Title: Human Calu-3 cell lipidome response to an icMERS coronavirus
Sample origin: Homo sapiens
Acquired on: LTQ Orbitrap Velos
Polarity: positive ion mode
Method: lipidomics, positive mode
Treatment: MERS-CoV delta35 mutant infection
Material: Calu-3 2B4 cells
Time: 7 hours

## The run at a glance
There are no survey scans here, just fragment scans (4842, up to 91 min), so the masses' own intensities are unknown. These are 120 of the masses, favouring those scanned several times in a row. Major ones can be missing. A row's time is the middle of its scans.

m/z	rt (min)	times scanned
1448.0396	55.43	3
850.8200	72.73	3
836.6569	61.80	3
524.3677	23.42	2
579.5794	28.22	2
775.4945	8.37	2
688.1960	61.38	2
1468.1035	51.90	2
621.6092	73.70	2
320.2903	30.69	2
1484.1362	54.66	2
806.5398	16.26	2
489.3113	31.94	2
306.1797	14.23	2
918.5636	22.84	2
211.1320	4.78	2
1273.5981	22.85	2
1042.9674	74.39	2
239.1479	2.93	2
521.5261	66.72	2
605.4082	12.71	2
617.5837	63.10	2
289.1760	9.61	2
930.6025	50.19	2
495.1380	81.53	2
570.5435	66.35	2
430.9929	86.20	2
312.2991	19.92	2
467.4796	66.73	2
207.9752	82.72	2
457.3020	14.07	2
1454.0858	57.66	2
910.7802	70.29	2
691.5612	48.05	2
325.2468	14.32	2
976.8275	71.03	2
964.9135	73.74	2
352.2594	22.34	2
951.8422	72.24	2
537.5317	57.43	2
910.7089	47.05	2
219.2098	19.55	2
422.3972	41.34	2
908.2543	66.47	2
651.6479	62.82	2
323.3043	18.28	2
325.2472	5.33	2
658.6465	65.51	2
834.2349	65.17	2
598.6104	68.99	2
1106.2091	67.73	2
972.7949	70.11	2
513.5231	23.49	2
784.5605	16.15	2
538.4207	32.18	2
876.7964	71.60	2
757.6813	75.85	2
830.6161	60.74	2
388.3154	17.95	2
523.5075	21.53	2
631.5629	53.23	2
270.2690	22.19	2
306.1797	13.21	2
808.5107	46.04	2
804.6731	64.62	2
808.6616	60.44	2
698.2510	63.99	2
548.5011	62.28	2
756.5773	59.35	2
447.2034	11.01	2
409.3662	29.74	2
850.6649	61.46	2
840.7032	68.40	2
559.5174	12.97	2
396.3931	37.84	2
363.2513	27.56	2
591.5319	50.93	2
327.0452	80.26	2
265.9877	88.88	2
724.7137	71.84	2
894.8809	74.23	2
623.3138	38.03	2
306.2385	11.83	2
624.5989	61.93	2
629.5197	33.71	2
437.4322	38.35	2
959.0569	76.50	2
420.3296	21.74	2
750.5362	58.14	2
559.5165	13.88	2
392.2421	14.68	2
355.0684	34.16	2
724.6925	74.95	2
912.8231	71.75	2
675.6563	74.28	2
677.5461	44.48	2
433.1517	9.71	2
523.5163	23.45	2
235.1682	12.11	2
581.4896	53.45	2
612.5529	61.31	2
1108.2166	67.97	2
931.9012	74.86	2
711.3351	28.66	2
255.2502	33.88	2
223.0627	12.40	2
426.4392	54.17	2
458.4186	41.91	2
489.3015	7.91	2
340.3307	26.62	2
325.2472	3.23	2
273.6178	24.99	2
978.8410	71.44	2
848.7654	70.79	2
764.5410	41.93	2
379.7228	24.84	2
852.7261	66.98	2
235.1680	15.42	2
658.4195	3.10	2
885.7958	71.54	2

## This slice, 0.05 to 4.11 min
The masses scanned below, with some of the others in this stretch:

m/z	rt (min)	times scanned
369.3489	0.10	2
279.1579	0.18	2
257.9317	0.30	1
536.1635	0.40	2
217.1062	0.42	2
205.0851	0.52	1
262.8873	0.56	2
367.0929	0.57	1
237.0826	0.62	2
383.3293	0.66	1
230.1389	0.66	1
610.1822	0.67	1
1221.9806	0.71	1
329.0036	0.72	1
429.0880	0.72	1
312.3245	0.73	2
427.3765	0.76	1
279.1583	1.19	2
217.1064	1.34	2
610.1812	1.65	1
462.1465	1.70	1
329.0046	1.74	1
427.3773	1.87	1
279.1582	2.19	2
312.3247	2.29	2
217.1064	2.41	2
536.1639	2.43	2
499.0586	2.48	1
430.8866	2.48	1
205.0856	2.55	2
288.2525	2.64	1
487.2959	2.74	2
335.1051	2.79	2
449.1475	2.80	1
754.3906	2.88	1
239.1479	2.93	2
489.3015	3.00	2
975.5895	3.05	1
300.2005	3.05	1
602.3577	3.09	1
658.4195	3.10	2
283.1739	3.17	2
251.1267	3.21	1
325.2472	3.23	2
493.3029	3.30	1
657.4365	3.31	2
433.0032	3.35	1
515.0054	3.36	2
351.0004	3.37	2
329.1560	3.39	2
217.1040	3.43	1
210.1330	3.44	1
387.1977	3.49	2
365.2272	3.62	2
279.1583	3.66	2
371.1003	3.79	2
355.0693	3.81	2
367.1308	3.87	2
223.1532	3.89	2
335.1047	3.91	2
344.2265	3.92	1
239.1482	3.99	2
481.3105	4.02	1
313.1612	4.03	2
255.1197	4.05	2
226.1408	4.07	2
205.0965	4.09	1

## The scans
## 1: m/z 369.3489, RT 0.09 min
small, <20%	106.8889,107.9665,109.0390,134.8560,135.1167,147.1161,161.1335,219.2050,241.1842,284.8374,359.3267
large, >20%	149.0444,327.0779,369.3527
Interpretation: The ion is C27H45+. A better scan would help confirm this.

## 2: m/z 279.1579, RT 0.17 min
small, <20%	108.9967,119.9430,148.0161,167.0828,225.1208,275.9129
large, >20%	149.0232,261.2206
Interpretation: Ion C16H23O4+, likely [M+H]+ of C16H22O4; structure open. (p = 0.80).
Annotated peaks: m/z 149.0232 C8H5O3+
Candidates for C16H22O4 [M+H]+, with the chance of each: Octyl hydrogen phthalate, CCCCCCCCOC(=O)c1ccccc1C(=O)O 0.18; Dibutyl phthalate, CCCCOC(=O)c1ccccc1C(=O)OCCCC 0.05; Diisobutyl phthalate, CC(C)COC(=O)c1ccccc1C(=O)OCC(C)C 0.05; not listed 0.72

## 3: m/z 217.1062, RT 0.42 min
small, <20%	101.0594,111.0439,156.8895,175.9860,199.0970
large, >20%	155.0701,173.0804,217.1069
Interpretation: Best ion formula, uncertain: C10H17O5+. The call may need more than this one scan. (p = 0.70).
Annotated peaks: m/z 101.0594 C5H9O2+; m/z 111.0439 C6H7O2+; m/z 155.0701 C8H11O3+ (C2H6O2 lost); m/z 173.0804 C8H13O4+ (C2H4O lost); m/z 199.0970 C10H15O4+ (H2O lost); m/z 217.1069 C10H17O5+ precursor
Candidates, with the chance of each: bis(2-hydroxyethyl) hexanedioate, O=C(CCCCC(=O)OCCO)OCCO as [M+H-H2O]+ 0.09; Lactone G (AA-DEG), O=C1CCCCC(=O)OCCOCCO1 as [M+H]+ 0.09; 6-[2-(2-hydroxyethoxy)ethoxy]-6-oxohexanoic acid, O=C(O)CCCCC(=O)OCCOCCO as [M+H-H2O]+ 0.06; not listed 0.76

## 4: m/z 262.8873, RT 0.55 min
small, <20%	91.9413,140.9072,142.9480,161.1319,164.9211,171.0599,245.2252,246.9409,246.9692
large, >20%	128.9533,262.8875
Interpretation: Likely inorganic or metal-containing ion. (p = 0.65)

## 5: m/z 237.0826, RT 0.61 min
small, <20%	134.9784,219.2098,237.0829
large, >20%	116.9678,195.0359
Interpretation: Likely inorganic or metal-containing ion. (p = 0.93)

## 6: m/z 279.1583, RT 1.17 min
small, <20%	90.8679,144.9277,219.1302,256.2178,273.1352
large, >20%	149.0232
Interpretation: Ion C16H23O4+, likely [M+H]+ of C16H22O4; structure open. (p = 0.70). Likely class: Benzene and substituted derivatives.
Annotated peaks: m/z 149.0232 C8H5O3+
Candidates for C16H22O4 [M+H]+, with the chance of each: Dibutyl phthalate, CCCCOC(=O)c1ccccc1C(=O)OCCCC 0.23; Diisobutyl phthalate, CC(C)COC(=O)c1ccccc1C(=O)OCC(C)C 0.06; Octyl hydrogen phthalate, CCCCCCCCOC(=O)c1ccccc1C(=O)O 0.05; not listed 0.66

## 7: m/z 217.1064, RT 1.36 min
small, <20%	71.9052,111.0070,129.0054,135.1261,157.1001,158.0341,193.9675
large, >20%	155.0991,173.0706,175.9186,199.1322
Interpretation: Precursor loses C3H9N to 158.0341. No confident formula. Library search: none.

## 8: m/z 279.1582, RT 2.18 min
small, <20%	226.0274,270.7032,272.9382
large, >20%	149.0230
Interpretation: Ion C16H23O4+, likely [M+H]+ of C16H22O4; structure open. (p = 0.77).
Annotated peaks: m/z 149.0230 C8H5O3+
Candidates for C16H22O4 [M+H]+, with the chance of each: Dibutyl phthalate, CCCCOC(=O)c1ccccc1C(=O)OCCCC 0.27; Diisobutyl phthalate, CC(C)COC(=O)c1ccccc1C(=O)OCC(C)C 0.07; Octyl hydrogen phthalate, CCCCCCCCOC(=O)c1ccccc1C(=O)O 0.05; not listed 0.61

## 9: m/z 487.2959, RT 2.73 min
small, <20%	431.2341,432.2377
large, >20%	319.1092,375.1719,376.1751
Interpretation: Best ion formula, uncertain: C29H44O4P+. (p = 0.66).
Annotated peaks: m/z 319.1092 C17H20O4P+; m/z 375.1719 C21H28O4P+; m/z 431.2341 C25H36O4P+ (C4H8 lost)
Candidates for C29H43O4P [M+H]+, with the chance of each: CC(C)(C)c1cc2c(c(C(C)(C)C)c1)OP(=O)(O)Oc1c(cc(C(C)(C)C)cc1C(C)(C)C)C2 0.45; not listed 0.55

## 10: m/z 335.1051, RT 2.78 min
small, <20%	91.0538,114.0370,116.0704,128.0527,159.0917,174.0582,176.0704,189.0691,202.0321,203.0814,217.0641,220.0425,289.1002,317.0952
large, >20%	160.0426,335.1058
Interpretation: Level 3: C16H18N2O4S | [M+H]+ | Penicillin G or isomer | CC1(C)SC2C(N=C(O)Cc3ccccc3)C(=O)N2C1C(=O)O. Compound class: Carboxylic acids and derivatives.
Annotated peaks: m/z 91.0538 C7H7+; m/z 114.0370 C5H8NS+; m/z 116.0704 C5H10NO2+; m/z 128.0527 C6H10NS+; m/z 160.0426 C6H10NO2S+; m/z 174.0582 C7H12NO2S+; m/z 176.0704 C10H10NO2+; m/z 203.0814 C11H11N2O2+; m/z 217.0641 C8H13N2O3S+; m/z 220.0425 C11H10NO2S+; m/z 289.1002 C15H17N2O2S+ (CH2O2 lost); m/z 317.0952 C16H17N2O3S+ (H2O lost); m/z 335.1058 C16H19N2O4S+ precursor

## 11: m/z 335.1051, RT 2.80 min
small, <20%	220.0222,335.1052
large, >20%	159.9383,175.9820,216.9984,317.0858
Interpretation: The ion is C16H19N2O4S+. A better scan would help confirm this. Some main peaks are unassigned, so the spectrum may be mixed.

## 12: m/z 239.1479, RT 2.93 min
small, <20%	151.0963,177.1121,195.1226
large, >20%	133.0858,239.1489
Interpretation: Tentatively pentaethylene glycol, OCCOCCOCCOCCOCCO (C10H22O6, [M+H]+). (p = 0.68). Likely class: Organooxygen compounds.
Annotated peaks: m/z 133.0858 C6H13O3+; m/z 151.0963 C6H15O4+ (C4H8O2 lost); m/z 177.1121 C8H17O4+ (C2H6O2 lost); m/z 195.1226 C8H19O5+ (C2H4O lost); m/z 239.1489 C10H23O6+ precursor
Candidates for C10H22O6 [M+H]+, with the chance of each: pentaethylene glycol, OCCOCCOCCOCCOCCO 0.68; not listed 0.32

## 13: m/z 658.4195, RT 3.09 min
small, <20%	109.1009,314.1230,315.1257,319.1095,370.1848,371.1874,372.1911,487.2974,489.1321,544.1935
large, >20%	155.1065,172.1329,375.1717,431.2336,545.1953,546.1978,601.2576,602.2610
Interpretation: Small ions: 155.1065 C9H15O2+, 109.1009 C8H13+. No confident formula. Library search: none.

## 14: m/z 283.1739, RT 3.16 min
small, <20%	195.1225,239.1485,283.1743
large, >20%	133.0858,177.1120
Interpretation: Hexaethylene glycol, OCCOCCOCCOCCOCCOCCO; C12H26O7, [M+H]+. No standard was run. (p = 0.96). Likely class: Organooxygen compounds.
Annotated peaks: m/z 133.0858 C6H13O3+ (*CCOCCOCCO); m/z 177.1120 C8H17O4+ (*CCOCCOCCOCCO); m/z 195.1225 C8H19O5+ (*OCCOCCOCCOCCO); m/z 239.1485 C10H23O6+ (C2H4O lost); m/z 283.1743 C12H27O7+ precursor
Candidates for C12H26O7 [M+H]+, with the chance of each: Hexaethylene glycol, OCCOCCOCCOCCOCCOCCO 0.96; not listed 0.04

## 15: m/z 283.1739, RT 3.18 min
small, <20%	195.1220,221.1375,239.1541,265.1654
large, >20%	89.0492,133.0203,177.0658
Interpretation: The ion is C12H27O7+. A better scan would help confirm this. Some main peaks are unassigned, so the spectrum may be mixed.

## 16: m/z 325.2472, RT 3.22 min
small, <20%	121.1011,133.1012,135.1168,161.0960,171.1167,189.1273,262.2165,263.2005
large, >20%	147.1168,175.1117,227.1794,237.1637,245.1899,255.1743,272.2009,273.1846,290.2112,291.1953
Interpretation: Precursor loses H2O + NH3 to 290.2112. Small ions: 147.1168 C11H15+, 135.1168 C10H15+, 133.1012 C10H13+, 121.1011 C9H13+. Candidate ion formulas, none certain: C18H33N2O3+, score 0.28. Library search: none.

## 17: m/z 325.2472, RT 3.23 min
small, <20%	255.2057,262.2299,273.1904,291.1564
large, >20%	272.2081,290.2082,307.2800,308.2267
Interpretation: Best ion formula, uncertain: C18H33N2O3+.

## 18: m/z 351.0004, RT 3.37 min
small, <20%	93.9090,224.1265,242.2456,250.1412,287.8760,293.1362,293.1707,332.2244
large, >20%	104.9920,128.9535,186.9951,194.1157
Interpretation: Likely salt cluster ion: C8H12O8Na5+. (p = 0.97)

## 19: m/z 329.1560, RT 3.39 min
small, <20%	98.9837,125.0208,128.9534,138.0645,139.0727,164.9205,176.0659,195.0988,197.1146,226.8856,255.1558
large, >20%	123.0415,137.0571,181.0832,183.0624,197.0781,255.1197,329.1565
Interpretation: Precursor loses C2H2O3 to 255.1558, C5H8O4 to 197.1146. No confident formula. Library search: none.

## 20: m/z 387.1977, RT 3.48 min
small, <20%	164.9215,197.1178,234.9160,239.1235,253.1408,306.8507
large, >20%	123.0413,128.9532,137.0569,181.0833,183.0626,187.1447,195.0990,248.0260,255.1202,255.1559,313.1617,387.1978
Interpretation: Best ion formula, uncertain: C17H32NaO8+. A better scan would help confirm this. (p = 0.70).
Annotated peaks: m/z 123.0413 C5H8NaO2+; m/z 137.0569 C6H10NaO2+; m/z 181.0833 C8H14NaO3+; m/z 183.0626 C7H12NaO4+; m/z 195.0990 C9H16NaO3+; m/z 197.1178 C11H17O3+; m/z 253.1408 C12H22NaO4+; m/z 255.1202 C11H20NaO5+; m/z 255.1559 C12H24NaO4+; m/z 313.1617 C14H26NaO6+ (C3H6O2 lost); m/z 387.1978 C17H32NaO8+ precursor

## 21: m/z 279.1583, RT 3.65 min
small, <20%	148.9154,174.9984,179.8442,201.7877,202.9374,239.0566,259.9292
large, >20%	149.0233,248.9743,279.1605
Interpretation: Ion C16H23O4+, likely [M+H]+ of C16H22O4; structure open.

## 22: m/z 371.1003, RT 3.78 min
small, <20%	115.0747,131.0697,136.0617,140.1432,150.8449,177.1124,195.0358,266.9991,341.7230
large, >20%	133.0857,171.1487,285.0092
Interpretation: Likely siloxane background ion. A better scan would help confirm this. (p = 0.93)

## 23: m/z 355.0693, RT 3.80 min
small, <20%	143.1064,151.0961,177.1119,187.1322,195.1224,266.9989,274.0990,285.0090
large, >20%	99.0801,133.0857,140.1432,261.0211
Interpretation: Likely siloxane background ion. (p = 0.95)

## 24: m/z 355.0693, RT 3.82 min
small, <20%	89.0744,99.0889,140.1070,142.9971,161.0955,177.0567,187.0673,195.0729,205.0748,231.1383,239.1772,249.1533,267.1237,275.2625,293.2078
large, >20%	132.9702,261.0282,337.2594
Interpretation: Likely siloxane background ion. A better scan would help confirm this. (p = 0.93)

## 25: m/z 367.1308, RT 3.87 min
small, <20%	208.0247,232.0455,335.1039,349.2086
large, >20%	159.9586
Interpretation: The ion is C17H23N2O5S+. A better scan would help confirm this.

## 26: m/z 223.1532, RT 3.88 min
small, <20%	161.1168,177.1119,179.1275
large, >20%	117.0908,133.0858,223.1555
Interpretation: Tentatively 3,6,9,12-Tetraoxatetradecan-1-ol, CCOCCOCCOCCOCCO (C10H22O5, [M+H]+). (p = 0.68).
Annotated peaks: m/z 117.0908 C6H13O2+; m/z 133.0858 C6H13O3+ (C4H10O2 lost); m/z 161.1168 C8H17O3+ (C2H6O2 lost); m/z 177.1119 C8H17O4+ (C2H6O lost); m/z 179.1275 C8H19O4+ (C2H4O lost); m/z 223.1555 C10H23O5+ precursor
Candidates for C10H22O5 [M+H]+, with the chance of each: 3,6,9,12-Tetraoxatetradecan-1-ol, CCOCCOCCOCCOCCO 0.68; not listed 0.32

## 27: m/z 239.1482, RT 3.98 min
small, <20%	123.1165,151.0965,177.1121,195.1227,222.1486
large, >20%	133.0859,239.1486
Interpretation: Likely pentaethylene glycol, OCCOCCOCCOCCOCCO (C10H22O6, [M+H]+). (p = 0.76). Likely class: Organooxygen compounds.
Annotated peaks: m/z 123.1165 C9H15+; m/z 133.0859 C6H13O3+ (*CCOCCOCCO); m/z 151.0965 C6H15O4+ (*OCCOCCOCCO); m/z 177.1121 C8H17O4+ (*CCOCCOCCOCCO); m/z 195.1227 C8H19O5+ (C2H4O lost); m/z 239.1486 C10H23O6+ precursor
Candidates for C10H22O6 [M+H]+, with the chance of each: pentaethylene glycol, OCCOCCOCCOCCOCCO 0.76; not listed 0.24

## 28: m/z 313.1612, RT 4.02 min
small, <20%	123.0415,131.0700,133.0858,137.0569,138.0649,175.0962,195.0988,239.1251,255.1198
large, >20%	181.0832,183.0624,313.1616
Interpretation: Ion C14H26NaO6+, likely [M+Na]+ of C14H26O6; structure open. (p = 0.86).
Annotated peaks: m/z 123.0415 C5H8NaO2+; m/z 131.0700 C6H11O3+; m/z 133.0858 C6H13O3+; m/z 137.0569 C6H10NaO2+; m/z 175.0962 C8H15O4+; m/z 181.0832 C8H14NaO3+; m/z 183.0624 C7H12NaO4+; m/z 195.0988 C9H16NaO3+; m/z 239.1251 C11H20NaO4+ (C3H6O2 lost); m/z 255.1198 C11H20NaO5+ (C3H6O lost); m/z 313.1616 C14H26NaO6+ precursor

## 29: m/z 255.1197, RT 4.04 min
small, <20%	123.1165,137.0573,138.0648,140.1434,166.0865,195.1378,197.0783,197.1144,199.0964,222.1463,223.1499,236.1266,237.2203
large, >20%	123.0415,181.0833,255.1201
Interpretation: Best ion formula, uncertain: C11H20NaO5+. (p = 0.65).
Annotated peaks: m/z 123.0415 C5H8NaO2+; m/z 123.1165 C9H15+; m/z 137.0573 C6H10NaO2+; m/z 181.0833 C8H14NaO3+ (C3H6O2 lost); m/z 197.0783 C8H14NaO4+ (C3H6O lost); m/z 197.1144 C9H18NaO3+ (C2H2O2 lost); m/z 199.0964 C10H15O4+; m/z 255.1201 C11H20NaO5+ precursor

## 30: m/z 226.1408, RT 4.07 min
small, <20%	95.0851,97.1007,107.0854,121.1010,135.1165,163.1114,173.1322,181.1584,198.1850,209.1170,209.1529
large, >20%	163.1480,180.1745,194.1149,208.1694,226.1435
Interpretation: Precursor loses CH4O to 194.1149. Small ions: 97.1007 C7H13+. No confident formula. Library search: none.

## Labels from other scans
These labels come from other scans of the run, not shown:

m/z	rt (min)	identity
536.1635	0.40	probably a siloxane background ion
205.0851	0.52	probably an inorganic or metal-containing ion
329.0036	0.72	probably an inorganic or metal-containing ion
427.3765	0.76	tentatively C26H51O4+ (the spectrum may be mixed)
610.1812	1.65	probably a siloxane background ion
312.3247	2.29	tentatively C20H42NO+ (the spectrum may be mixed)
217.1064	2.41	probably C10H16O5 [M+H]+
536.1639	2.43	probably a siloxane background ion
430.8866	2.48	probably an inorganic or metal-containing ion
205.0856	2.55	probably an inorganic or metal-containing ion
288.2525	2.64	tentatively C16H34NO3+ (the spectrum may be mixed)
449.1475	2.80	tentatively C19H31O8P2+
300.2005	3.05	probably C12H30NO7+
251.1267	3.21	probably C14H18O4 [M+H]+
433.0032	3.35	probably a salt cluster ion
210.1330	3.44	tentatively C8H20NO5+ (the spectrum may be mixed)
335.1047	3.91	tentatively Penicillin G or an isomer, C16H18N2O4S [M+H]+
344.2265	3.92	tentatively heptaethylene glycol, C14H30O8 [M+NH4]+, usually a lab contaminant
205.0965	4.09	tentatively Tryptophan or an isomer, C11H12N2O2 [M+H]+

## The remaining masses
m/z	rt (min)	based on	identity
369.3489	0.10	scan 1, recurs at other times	probably C27H45+ (perhaps background, or a peak's tail)
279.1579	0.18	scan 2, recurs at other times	probably C16H22O4 [M+H]+ (perhaps background, or a peak's tail)
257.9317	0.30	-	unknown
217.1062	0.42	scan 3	tentatively C10H17O5+
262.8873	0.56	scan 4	probably an inorganic or metal-containing ion
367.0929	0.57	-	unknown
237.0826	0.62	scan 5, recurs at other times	probably an inorganic or metal-containing ion (perhaps background, or a peak's tail)
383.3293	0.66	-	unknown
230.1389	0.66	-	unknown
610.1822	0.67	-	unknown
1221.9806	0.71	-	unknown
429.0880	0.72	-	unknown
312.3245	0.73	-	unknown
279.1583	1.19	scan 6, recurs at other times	probably C16H22O4 [M+H]+ (perhaps background, or a peak's tail)
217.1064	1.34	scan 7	unknown
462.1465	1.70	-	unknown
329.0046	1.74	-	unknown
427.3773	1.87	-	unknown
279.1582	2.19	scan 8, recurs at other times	probably C16H22O4 [M+H]+ (perhaps background, or a peak's tail)
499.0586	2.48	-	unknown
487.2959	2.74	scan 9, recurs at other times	tentatively C29H44O4P+ (perhaps background, or a peak's tail)
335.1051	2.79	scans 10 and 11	tentatively Penicillin G or an isomer, C16H18N2O4S [M+H]+
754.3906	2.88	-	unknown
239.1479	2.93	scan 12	tentatively pentaethylene glycol, C10H22O6 [M+H]+, usually a lab contaminant
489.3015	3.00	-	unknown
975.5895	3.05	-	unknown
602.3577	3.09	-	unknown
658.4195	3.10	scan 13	unknown
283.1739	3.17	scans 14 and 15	Hexaethylene glycol, C12H26O7 [M+H]+, usually a lab contaminant
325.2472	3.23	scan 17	tentatively C18H33N2O3+
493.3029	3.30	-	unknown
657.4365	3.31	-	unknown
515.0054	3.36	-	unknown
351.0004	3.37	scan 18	probably a salt cluster ion
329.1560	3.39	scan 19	unknown
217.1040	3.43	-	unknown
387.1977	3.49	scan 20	tentatively C17H32NaO8+
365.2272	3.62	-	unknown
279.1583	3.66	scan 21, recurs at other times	probably C16H22O4 [M+H]+ (perhaps background, or a peak's tail)
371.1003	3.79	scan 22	probably a siloxane background ion
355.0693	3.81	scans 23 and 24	probably a siloxane background ion
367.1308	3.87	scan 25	probably C17H23N2O5S+
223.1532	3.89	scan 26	tentatively 3,6,9,12-Tetraoxatetradecan-1-ol, C10H22O5 [M+H]+, usually a lab contaminant
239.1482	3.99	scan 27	likely pentaethylene glycol, C10H22O6 [M+H]+, usually a lab contaminant
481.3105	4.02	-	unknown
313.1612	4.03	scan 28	probably C14H26O6 [M+Na]+
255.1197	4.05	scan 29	tentatively C11H20NaO5+
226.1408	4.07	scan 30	unknown